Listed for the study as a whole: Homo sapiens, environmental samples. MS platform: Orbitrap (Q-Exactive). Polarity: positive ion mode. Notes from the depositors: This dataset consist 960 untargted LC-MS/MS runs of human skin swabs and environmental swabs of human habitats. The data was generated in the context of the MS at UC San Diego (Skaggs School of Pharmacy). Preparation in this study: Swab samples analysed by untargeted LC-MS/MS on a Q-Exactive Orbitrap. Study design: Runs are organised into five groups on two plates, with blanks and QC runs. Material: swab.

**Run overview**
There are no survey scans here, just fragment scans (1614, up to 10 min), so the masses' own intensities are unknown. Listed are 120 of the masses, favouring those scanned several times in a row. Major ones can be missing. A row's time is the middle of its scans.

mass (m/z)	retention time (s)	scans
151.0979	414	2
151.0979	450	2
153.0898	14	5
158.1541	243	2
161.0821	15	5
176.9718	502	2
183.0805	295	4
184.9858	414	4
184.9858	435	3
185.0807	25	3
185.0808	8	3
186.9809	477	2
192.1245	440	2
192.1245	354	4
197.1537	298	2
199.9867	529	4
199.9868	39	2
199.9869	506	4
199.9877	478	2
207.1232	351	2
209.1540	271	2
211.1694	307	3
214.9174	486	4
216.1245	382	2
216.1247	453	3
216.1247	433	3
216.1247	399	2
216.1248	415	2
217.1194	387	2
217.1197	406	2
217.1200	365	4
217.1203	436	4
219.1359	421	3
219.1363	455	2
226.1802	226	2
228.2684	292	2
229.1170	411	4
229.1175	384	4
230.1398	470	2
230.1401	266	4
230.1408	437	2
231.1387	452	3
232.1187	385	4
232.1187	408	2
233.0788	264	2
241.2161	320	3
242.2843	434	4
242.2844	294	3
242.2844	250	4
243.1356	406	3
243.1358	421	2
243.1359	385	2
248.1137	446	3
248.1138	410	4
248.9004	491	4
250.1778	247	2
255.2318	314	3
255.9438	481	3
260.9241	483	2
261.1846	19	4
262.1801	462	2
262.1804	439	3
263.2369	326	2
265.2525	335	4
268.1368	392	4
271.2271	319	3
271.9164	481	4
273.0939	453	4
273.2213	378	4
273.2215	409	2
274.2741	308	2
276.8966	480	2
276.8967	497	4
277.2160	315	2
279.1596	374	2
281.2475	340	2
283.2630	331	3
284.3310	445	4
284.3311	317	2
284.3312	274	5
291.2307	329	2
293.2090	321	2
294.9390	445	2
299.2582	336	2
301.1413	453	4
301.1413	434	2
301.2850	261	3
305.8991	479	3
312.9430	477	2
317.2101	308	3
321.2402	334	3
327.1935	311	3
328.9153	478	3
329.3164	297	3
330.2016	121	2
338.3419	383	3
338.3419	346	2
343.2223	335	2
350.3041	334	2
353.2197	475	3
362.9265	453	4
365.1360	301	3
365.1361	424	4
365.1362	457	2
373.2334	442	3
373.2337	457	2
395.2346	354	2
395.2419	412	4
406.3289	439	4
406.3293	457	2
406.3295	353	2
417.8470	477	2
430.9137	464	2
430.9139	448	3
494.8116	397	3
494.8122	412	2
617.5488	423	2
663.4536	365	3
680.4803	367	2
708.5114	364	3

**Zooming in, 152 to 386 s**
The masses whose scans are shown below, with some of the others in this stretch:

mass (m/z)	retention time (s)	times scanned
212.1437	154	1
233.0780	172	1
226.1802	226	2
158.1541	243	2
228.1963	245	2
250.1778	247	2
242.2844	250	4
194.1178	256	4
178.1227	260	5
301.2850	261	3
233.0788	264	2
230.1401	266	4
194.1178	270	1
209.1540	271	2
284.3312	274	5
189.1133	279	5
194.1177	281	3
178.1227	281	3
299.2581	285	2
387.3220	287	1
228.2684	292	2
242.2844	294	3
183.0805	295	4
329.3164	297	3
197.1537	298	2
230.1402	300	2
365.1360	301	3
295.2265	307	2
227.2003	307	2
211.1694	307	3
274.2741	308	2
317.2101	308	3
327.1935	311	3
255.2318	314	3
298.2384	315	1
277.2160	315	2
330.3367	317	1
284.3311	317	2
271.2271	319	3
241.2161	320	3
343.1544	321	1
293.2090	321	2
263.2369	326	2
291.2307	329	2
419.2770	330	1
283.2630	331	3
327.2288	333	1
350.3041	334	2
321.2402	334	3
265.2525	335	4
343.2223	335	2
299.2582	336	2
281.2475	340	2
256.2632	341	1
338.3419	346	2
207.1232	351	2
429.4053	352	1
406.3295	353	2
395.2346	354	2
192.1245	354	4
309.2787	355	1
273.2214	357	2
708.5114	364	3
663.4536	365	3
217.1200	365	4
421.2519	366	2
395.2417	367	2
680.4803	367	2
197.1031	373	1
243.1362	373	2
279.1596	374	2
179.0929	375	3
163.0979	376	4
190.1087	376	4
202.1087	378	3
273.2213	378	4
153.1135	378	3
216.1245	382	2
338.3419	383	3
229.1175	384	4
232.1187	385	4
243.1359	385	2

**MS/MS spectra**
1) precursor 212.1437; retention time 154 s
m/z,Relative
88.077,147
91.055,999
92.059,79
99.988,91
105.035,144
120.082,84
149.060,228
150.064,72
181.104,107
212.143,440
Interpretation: Composition C15H18N+; not identified further. Confidence 0.95. Likely class: Benzene and substituted derivatives.
Peak formulas, by exact mass: m/z 91.055 C7H7+ | m/z 120.082 C8H10N+ loss of C7H8 | m/z 212.143 precursor

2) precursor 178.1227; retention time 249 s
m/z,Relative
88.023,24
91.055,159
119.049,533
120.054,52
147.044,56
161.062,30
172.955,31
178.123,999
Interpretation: Composition C11H16NO+; not identified further. Confidence 1.00.
Peak formulas, by exact mass: m/z 91.055 C7H7+ loss of C4H9NO | m/z 119.049 C8H7O+ loss of C3H9N | m/z 178.123 precursor

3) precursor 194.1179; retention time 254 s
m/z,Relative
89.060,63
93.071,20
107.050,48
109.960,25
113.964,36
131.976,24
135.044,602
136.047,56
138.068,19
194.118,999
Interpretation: Composition C11H16NO2+; not identified further. Confidence 0.99.
Peak formulas, by exact mass: m/z 107.050 C7H7O+ loss of C4H9NO | m/z 135.044 C8H7O2+ loss of C3H9N | m/z 194.118 precursor

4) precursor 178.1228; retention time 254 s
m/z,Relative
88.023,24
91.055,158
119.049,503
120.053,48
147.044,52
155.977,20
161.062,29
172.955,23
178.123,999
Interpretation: Composition C11H16NO+; not identified further. Confidence 1.00.
Peak formulas, by exact mass: m/z 91.055 C7H7+ loss of C4H9NO | m/z 119.049 C8H7O+ loss of C3H9N | m/z 178.123 precursor

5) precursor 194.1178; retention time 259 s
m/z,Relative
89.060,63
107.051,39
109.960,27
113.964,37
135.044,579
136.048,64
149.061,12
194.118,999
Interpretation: Composition C11H16NO2+; not identified further. Confidence 0.99.
Peak formulas, by exact mass: m/z 135.044 C8H7O2+ loss of C3H9N | m/z 194.118 precursor

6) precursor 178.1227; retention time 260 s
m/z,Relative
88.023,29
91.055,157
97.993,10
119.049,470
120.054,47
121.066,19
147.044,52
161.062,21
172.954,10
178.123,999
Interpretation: Composition C11H16NO+; not identified further. Confidence 1.00.
Peak formulas, by exact mass: m/z 91.055 C7H7+ loss of C4H9NO | m/z 119.049 C8H7O+ loss of C3H9N | m/z 178.123 precursor

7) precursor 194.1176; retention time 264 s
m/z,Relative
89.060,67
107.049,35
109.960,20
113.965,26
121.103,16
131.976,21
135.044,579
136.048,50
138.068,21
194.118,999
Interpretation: Composition C11H16NO2+; not identified further. Confidence 0.99.
Peak formulas, by exact mass: m/z 107.049 C7H7O+ loss of C4H9NO | m/z 135.044 C8H7O2+ loss of C3H9N | m/z 194.118 precursor

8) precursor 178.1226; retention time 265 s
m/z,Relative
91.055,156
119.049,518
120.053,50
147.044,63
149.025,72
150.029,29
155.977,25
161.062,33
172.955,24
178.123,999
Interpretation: Composition C11H16NO+; not identified further. Confidence 1.00.
Peak formulas, by exact mass: m/z 91.055 C7H7+ loss of C4H9NO | m/z 119.049 C8H7O+ loss of C3H9N | m/z 178.123 precursor

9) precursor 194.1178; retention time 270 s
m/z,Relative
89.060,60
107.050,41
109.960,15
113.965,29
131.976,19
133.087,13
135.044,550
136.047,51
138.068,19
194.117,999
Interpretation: Composition C11H16NO2+; not identified further. Confidence 0.99.
Peak formulas, by exact mass: m/z 107.050 C7H7O+ loss of C4H9NO | m/z 135.044 C8H7O2+ loss of C3H9N | m/z 194.117 precursor

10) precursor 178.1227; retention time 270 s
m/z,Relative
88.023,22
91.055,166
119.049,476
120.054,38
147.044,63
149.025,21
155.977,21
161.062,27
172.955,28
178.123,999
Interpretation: Composition C11H16NO+; not identified further. Confidence 1.00.
Peak formulas, by exact mass: m/z 91.055 C7H7+ loss of C4H9NO | m/z 119.049 C8H7O+ loss of C3H9N | m/z 178.123 precursor

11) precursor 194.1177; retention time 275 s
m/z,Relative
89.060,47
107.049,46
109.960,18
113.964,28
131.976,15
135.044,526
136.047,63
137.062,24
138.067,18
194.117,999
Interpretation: Composition C11H16NO2+; not identified further. Confidence 0.99.
Peak formulas, by exact mass: m/z 107.049 C7H7O+ loss of C4H9NO | m/z 135.044 C8H7O2+ loss of C3H9N | m/z 194.117 precursor

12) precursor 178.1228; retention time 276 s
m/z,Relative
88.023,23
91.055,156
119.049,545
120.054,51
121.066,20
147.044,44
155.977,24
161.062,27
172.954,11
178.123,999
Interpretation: Composition C11H16NO+; not identified further. Confidence 1.00.
Peak formulas, by exact mass: m/z 91.055 C7H7+ loss of C4H9NO | m/z 119.049 C8H7O+ loss of C3H9N | m/z 178.123 precursor

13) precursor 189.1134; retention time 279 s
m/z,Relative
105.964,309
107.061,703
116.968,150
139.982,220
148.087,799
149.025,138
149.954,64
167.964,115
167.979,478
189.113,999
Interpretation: Composition C10H13N4+; not identified further. May be an in-source fragment. Confidence 0.95.
Peak formulas, by exact mass: m/z 107.061 C6H7N2+ loss of C4H6N2 | m/z 148.087 C8H10N3+ loss of C2H3N | m/z 189.113 precursor

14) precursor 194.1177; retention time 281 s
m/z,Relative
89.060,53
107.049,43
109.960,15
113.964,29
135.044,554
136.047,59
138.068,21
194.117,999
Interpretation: Composition C11H16NO2+; not identified further. Confidence 0.99.
Peak formulas, by exact mass: m/z 107.049 C7H7O+ loss of C4H9NO | m/z 135.044 C8H7O2+ loss of C3H9N | m/z 194.117 precursor

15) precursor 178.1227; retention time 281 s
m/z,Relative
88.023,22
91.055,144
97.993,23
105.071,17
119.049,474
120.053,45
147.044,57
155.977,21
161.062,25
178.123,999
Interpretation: Composition C11H16NO+; not identified further. Confidence 1.00.
Peak formulas, by exact mass: m/z 91.055 C7H7+ loss of C4H9NO | m/z 119.049 C8H7O+ loss of C3H9N | m/z 178.123 precursor

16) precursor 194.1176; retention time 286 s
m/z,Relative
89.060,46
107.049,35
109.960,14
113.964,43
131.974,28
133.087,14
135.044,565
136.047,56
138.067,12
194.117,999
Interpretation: Composition C11H16NO2+; not identified further. Confidence 0.99.
Peak formulas, by exact mass: m/z 107.049 C7H7O+ loss of C4H9NO | m/z 135.044 C8H7O2+ loss of C3H9N | m/z 194.117 precursor

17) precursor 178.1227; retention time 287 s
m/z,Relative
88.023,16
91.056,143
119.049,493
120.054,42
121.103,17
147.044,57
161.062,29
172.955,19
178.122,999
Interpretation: Composition C11H16NO+; not identified further. Confidence 1.00.
Peak formulas, by exact mass: m/z 119.049 C8H7O+ loss of C3H9N | m/z 178.122 precursor

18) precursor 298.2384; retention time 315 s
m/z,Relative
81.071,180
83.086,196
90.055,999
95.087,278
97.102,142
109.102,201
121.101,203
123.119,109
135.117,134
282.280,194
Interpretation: C17H31NO3, seen as [M+H]+: FA 14:1 amide of alanine. (N-acyl amide).
Peak formulas, by exact mass: m/z 81.071 C6H9+ | m/z 83.086 C6H11+ | m/z 90.055 C3H8NO2+ | m/z 97.102 C7H13+ | m/z 109.102 C8H13+ | m/z 121.101 C9H13+ | m/z 135.117 C10H15+

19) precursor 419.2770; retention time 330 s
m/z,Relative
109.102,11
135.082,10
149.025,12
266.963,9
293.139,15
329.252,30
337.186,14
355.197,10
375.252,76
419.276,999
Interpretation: Likely formula C23H40O5 ([M+Na]+, ion C23H40NaO5+). Another ion of the same compound would help confirm this. Confidence 0.92.
Peak formulas, by exact mass: m/z 109.102 C8H13+ | m/z 149.025 C8H5O3+ | m/z 375.252 C21H36NaO4+ loss of C2H4O | m/z 419.276 precursor

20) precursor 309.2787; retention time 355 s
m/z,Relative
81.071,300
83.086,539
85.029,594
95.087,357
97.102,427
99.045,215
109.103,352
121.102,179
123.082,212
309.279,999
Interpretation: Composition C20H37O2+; not identified further. Confidence 1.00.
Peak formulas, by exact mass: m/z 83.086 C6H11+ | m/z 85.029 C4H5O2+ | m/z 97.102 C7H13+ | m/z 99.045 C5H7O2+ | m/z 109.103 C8H13+ | m/z 121.102 C9H13+ | m/z 309.279 precursor

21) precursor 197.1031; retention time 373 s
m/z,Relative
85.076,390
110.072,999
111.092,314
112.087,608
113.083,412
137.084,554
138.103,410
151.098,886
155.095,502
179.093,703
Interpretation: Likely formula C8H12N4O2 ([M+H]+, ion C8H13N4O2+). Confidence 0.84.
Structure candidates for C8H12N4O2 [M+H]+, most likely first: 2-acetamido-3-(1H-imidazol-5-yl)propanamide, CC(=O)NC(Cc1cnc[nH]1)C(N)=O 9% | N-acetyl-2-amino-3-(1H-imidazol-5-yl)propanamide, CC(=O)NC(=O)C(N)Cc1cnc[nH]1 6% | CC(=N)NC(Cc1cnc[nH]1)C(=O)O (in silico) 3% | other 82%
Peak formulas, by exact mass: m/z 85.076 C4H9N2+ | m/z 110.072 C5H8N3+ loss of C3H5NO2 | m/z 111.092 C6H11N2+ loss of C2H2N2O2 | m/z 112.087 C5H10N3+ loss of C3H3NO2 | m/z 113.083 C4H9N4+ loss of C4H4O2 | m/z 138.103 C7H12N3+ loss of CHNO2 | m/z 151.098 C7H11N4+ loss of CH2O2 | m/z 179.093 C8H11N4O+ loss of H2O

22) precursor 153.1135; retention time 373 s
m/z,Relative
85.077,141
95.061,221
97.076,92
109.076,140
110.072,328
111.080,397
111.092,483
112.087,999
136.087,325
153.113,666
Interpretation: Composition C7H13N4+; not identified further. Confidence 1.00.
Peak formulas, by exact mass: m/z 85.077 C4H9N2+ loss of C3H4N2 | m/z 95.061 C5H7N2+ loss of C2H6N2 | m/z 97.076 C5H9N2+ loss of C2H4N2 | m/z 109.076 C6H9N2+ loss of CH4N2 | m/z 110.072 C5H8N3+ loss of C2H5N | m/z 111.092 C6H11N2+ loss of CH2N2 | m/z 112.087 C5H10N3+ loss of C2H3N | m/z 136.087 C7H10N3+ loss of NH3 | m/z 153.113 precursor

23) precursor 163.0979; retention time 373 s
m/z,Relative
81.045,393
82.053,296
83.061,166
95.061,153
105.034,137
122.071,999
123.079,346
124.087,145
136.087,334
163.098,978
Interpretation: Composition C8H11N4+; not identified further. Confidence 1.00.
Peak formulas, by exact mass: m/z 81.045 C4H5N2+ loss of C4H6N2 | m/z 83.061 C4H7N2+ loss of C4H4N2 | m/z 95.061 C5H7N2+ loss of C3H4N2 | m/z 122.071 C6H8N3+ loss of C2H3N | m/z 123.079 C6H9N3+• | m/z 124.087 C6H10N3+ loss of C2HN | m/z 136.087 C7H10N3+ loss of HCN | m/z 163.098 precursor

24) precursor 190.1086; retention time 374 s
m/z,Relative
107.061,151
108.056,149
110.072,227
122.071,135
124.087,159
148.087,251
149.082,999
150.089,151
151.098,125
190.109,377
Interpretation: Composition C9H12N5+; not identified further. Confidence 0.97.
Peak formulas, by exact mass: m/z 107.061 C6H7N2+ loss of C3H5N3 | m/z 108.056 C5H6N3+ loss of C4H6N2 | m/z 110.072 C5H8N3+ loss of C4H4N2 | m/z 122.071 C6H8N3+ loss of C3H4N2 | m/z 124.087 C6H10N3+ loss of C3H2N2 | m/z 148.087 C8H10N3+ loss of CH2N2 | m/z 149.082 C7H9N4+ loss of C2H3N | m/z 151.098 C7H11N4+ loss of C2HN | m/z 190.109 precursor

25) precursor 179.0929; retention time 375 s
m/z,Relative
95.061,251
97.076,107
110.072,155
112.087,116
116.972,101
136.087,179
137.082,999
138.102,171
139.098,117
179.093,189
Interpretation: Composition C8H11N4O+; not identified further. Confidence 0.96.
Peak formulas, by exact mass: m/z 95.061 C5H7N2+ loss of C3H4N2O | m/z 97.076 C5H9N2+ loss of C3H2N2O | m/z 110.072 C5H8N3+ loss of C3H3NO | m/z 112.087 C5H10N3+ loss of C3HNO | m/z 136.087 C7H10N3+ loss of HNCO | m/z 137.082 C6H9N4+ loss of C2H2O | m/z 179.093 precursor

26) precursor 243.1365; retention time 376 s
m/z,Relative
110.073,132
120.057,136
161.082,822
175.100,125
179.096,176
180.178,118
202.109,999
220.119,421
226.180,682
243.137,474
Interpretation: Composition C12H15N6+; not identified further. Another ion of the same compound would help confirm this. Confidence 0.94.
Peak formulas, by exact mass: m/z 110.073 C5H8N3+ | m/z 161.082 C8H9N4+ loss of C4H6N2 | m/z 202.109 C10H12N5+ loss of C2H3N | m/z 243.137 precursor

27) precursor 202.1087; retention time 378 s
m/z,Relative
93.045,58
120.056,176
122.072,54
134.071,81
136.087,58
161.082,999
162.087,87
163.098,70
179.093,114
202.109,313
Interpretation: Composition C10H12N5+; not identified further. Confidence 0.99.
Peak formulas, by exact mass: m/z 93.045 C5H5N2+ | m/z 120.056 C6H6N3+ loss of C4H6N2 | m/z 122.072 C6H8N3+ loss of C4H4N2 | m/z 134.071 C7H8N3+ loss of C3H4N2 | m/z 136.087 C7H10N3+ loss of C3H2N2 | m/z 161.082 C8H9N4+ loss of C2H3N | m/z 163.098 C8H11N4+ loss of C2HN | m/z 202.109 precursor

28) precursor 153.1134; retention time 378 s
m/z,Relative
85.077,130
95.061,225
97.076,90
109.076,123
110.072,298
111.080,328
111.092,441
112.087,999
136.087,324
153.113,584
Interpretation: Composition C7H13N4+; not identified further. Confidence 1.00.
Peak formulas, by exact mass: m/z 85.077 C4H9N2+ loss of C3H4N2 | m/z 95.061 C5H7N2+ loss of C2H6N2 | m/z 97.076 C5H9N2+ loss of C2H4N2 | m/z 109.076 C6H9N2+ loss of CH4N2 | m/z 110.072 C5H8N3+ loss of C2H5N | m/z 111.092 C6H11N2+ loss of CH2N2 | m/z 112.087 C5H10N3+ loss of C2H3N | m/z 136.087 C7H10N3+ loss of NH3 | m/z 153.113 precursor

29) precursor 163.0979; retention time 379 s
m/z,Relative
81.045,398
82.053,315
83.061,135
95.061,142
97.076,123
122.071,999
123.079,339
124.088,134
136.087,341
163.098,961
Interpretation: Composition C8H11N4+; not identified further. Confidence 1.00.
Peak formulas, by exact mass: m/z 81.045 C4H5N2+ loss of C4H6N2 | m/z 83.061 C4H7N2+ loss of C4H4N2 | m/z 95.061 C5H7N2+ loss of C3H4N2 | m/z 97.076 C5H9N2+ loss of C3H2N2 | m/z 122.071 C6H8N3+ loss of C2H3N | m/z 123.079 C6H9N3+• | m/z 124.088 C6H10N3+ loss of C2HN | m/z 136.087 C7H10N3+ loss of HCN | m/z 163.098 precursor

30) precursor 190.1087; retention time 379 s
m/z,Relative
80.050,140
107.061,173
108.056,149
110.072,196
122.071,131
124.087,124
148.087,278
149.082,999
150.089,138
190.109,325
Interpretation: Composition C9H12N5+; not identified further. Confidence 0.97.
Peak formulas, by exact mass: m/z 80.050 C5H6N+ | m/z 107.061 C6H7N2+ loss of C3H5N3 | m/z 108.056 C5H6N3+ loss of C4H6N2 | m/z 110.072 C5H8N3+ loss of C4H4N2 | m/z 122.071 C6H8N3+ loss of C3H4N2 | m/z 124.087 C6H10N3+ loss of C3H2N2 | m/z 148.087 C8H10N3+ loss of CH2N2 | m/z 149.082 C7H9N4+ loss of C2H3N | m/z 190.109 precursor

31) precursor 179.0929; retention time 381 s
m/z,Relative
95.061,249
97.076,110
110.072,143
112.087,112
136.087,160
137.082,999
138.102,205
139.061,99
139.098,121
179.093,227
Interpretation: Composition C8H11N4O+; not identified further. Confidence 0.96.
Peak formulas, by exact mass: m/z 95.061 C5H7N2+ loss of C3H4N2O | m/z 97.076 C5H9N2+ loss of C3H2N2O | m/z 110.072 C5H8N3+ loss of C3H3NO | m/z 112.087 C5H10N3+ loss of C3HNO | m/z 136.087 C7H10N3+ loss of HNCO | m/z 137.082 C6H9N4+ loss of C2H2O | m/z 139.061 C5H7N4O+ loss of C3H4 | m/z 179.093 precursor

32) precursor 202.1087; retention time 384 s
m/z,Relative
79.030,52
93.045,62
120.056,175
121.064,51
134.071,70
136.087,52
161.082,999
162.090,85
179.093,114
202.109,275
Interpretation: Composition C10H12N5+; not identified further. Confidence 0.99.
Peak formulas, by exact mass: m/z 79.030 C4H3N2+ | m/z 93.045 C5H5N2+ | m/z 120.056 C6H6N3+ loss of C4H6N2 | m/z 134.071 C7H8N3+ loss of C3H4N2 | m/z 136.087 C7H10N3+ loss of C3H2N2 | m/z 161.082 C8H9N4+ loss of C2H3N | m/z 202.109 precursor

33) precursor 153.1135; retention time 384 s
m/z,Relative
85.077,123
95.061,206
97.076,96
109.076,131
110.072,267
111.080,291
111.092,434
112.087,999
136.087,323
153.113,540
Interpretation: Composition C7H13N4+; not identified further. Confidence 1.00.
Peak formulas, by exact mass: m/z 85.077 C4H9N2+ loss of C3H4N2 | m/z 95.061 C5H7N2+ loss of C2H6N2 | m/z 97.076 C5H9N2+ loss of C2H4N2 | m/z 109.076 C6H9N2+ loss of CH4N2 | m/z 110.072 C5H8N3+ loss of C2H5N | m/z 111.092 C6H11N2+ loss of CH2N2 | m/z 112.087 C5H10N3+ loss of C2H3N | m/z 136.087 C7H10N3+ loss of NH3 | m/z 153.113 precursor

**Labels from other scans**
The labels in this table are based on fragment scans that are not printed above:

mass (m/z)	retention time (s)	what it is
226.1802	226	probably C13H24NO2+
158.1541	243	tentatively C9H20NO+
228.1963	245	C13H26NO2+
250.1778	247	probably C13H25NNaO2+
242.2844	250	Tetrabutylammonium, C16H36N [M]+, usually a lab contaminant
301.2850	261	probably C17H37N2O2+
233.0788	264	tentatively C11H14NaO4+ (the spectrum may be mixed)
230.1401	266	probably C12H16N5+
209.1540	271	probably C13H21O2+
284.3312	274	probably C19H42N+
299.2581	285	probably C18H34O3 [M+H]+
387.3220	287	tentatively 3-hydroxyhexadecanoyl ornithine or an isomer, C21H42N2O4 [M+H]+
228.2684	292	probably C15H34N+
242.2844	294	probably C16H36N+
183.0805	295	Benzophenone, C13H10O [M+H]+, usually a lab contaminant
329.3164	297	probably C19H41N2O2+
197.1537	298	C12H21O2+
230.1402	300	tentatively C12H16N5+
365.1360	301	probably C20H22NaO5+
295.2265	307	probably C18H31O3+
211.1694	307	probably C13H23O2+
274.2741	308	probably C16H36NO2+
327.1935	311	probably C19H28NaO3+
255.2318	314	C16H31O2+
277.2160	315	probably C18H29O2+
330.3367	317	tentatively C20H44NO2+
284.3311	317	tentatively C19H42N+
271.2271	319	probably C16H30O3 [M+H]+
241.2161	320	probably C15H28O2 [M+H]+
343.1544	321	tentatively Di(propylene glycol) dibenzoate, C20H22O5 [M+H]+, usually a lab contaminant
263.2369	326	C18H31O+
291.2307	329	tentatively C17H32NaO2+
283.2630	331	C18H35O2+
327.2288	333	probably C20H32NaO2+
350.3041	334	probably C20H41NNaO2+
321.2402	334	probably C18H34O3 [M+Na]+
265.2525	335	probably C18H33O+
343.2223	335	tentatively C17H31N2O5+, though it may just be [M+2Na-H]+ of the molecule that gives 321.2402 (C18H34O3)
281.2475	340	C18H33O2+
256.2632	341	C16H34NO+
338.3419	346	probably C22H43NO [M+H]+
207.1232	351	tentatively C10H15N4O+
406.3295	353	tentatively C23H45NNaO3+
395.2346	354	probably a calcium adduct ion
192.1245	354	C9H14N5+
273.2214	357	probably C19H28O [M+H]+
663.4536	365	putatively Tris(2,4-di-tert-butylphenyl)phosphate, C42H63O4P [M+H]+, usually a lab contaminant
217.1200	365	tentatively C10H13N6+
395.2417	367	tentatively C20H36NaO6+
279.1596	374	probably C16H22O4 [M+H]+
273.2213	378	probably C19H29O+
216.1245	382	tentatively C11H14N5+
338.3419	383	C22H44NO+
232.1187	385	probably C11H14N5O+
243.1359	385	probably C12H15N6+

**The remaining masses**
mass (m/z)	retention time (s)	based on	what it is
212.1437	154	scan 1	C15H18N+
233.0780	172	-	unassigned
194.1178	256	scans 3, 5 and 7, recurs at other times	C11H16NO2+ (perhaps background, or a peak's tail)
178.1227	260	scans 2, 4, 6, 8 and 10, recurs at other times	C11H16NO+ (perhaps background, or a peak's tail)
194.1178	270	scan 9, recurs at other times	C11H16NO2+ (perhaps background, or a peak's tail)
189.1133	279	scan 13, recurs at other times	probably C10H13N4+ (perhaps background, or a peak's tail)
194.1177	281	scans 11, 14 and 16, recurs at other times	C11H16NO2+ (perhaps background, or a peak's tail)
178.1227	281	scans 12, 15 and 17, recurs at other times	C11H16NO+ (perhaps background, or a peak's tail)
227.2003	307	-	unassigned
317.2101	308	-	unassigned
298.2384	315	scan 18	putatively FA 14:1 amide of alanine, C17H31NO3 [M+H]+
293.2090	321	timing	probably [M+Na]+ of the molecule that gives 271.2271 (C16H30O3)
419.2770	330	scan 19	probably C23H40O5 [M+Na]+
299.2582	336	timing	probably [M+H]+ of the molecule that gives 321.2402 (C18H34O3)
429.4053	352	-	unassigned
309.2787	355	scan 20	C20H37O2+
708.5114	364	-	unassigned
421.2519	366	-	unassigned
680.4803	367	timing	probably [M+NH4]+ of the molecule that gives 663.4536 (putatively Tris(2,4-di-tert-butylphenyl)phosphate), usually a lab contaminant
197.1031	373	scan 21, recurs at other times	probably C8H12N4O2 [M+H]+ (perhaps background, or a peak's tail)
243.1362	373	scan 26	probably C12H15N6+
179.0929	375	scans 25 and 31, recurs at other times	C8H11N4O+ (perhaps background, or a peak's tail)
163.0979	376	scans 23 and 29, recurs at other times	C8H11N4+ (perhaps background, or a peak's tail)
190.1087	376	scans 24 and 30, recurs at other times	C9H12N5+ (perhaps background, or a peak's tail)
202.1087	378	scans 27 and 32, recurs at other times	C10H12N5+ (perhaps background, or a peak's tail)
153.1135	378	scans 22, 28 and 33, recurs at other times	C7H13N4+ (perhaps background, or a peak's tail)
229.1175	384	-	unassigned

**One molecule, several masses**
- At 319 s, 2 masses probably come from one molecule, C16H30O3: 271.2271 [M+H]+ and 293.2090 [M+Na]+.
- At 334 s, 2 masses probably come from one molecule, C18H34O3: 321.2402 [M+Na]+ and 299.2582 [M+H]+.
- At 365 s, 2 masses probably come from one molecule, putatively Tris(2,4-di-tert-butylphenyl)phosphate (C42H63O4P), usually a lab contaminant: 663.4536 [M+H]+ and 680.4803 [M+NH4]+.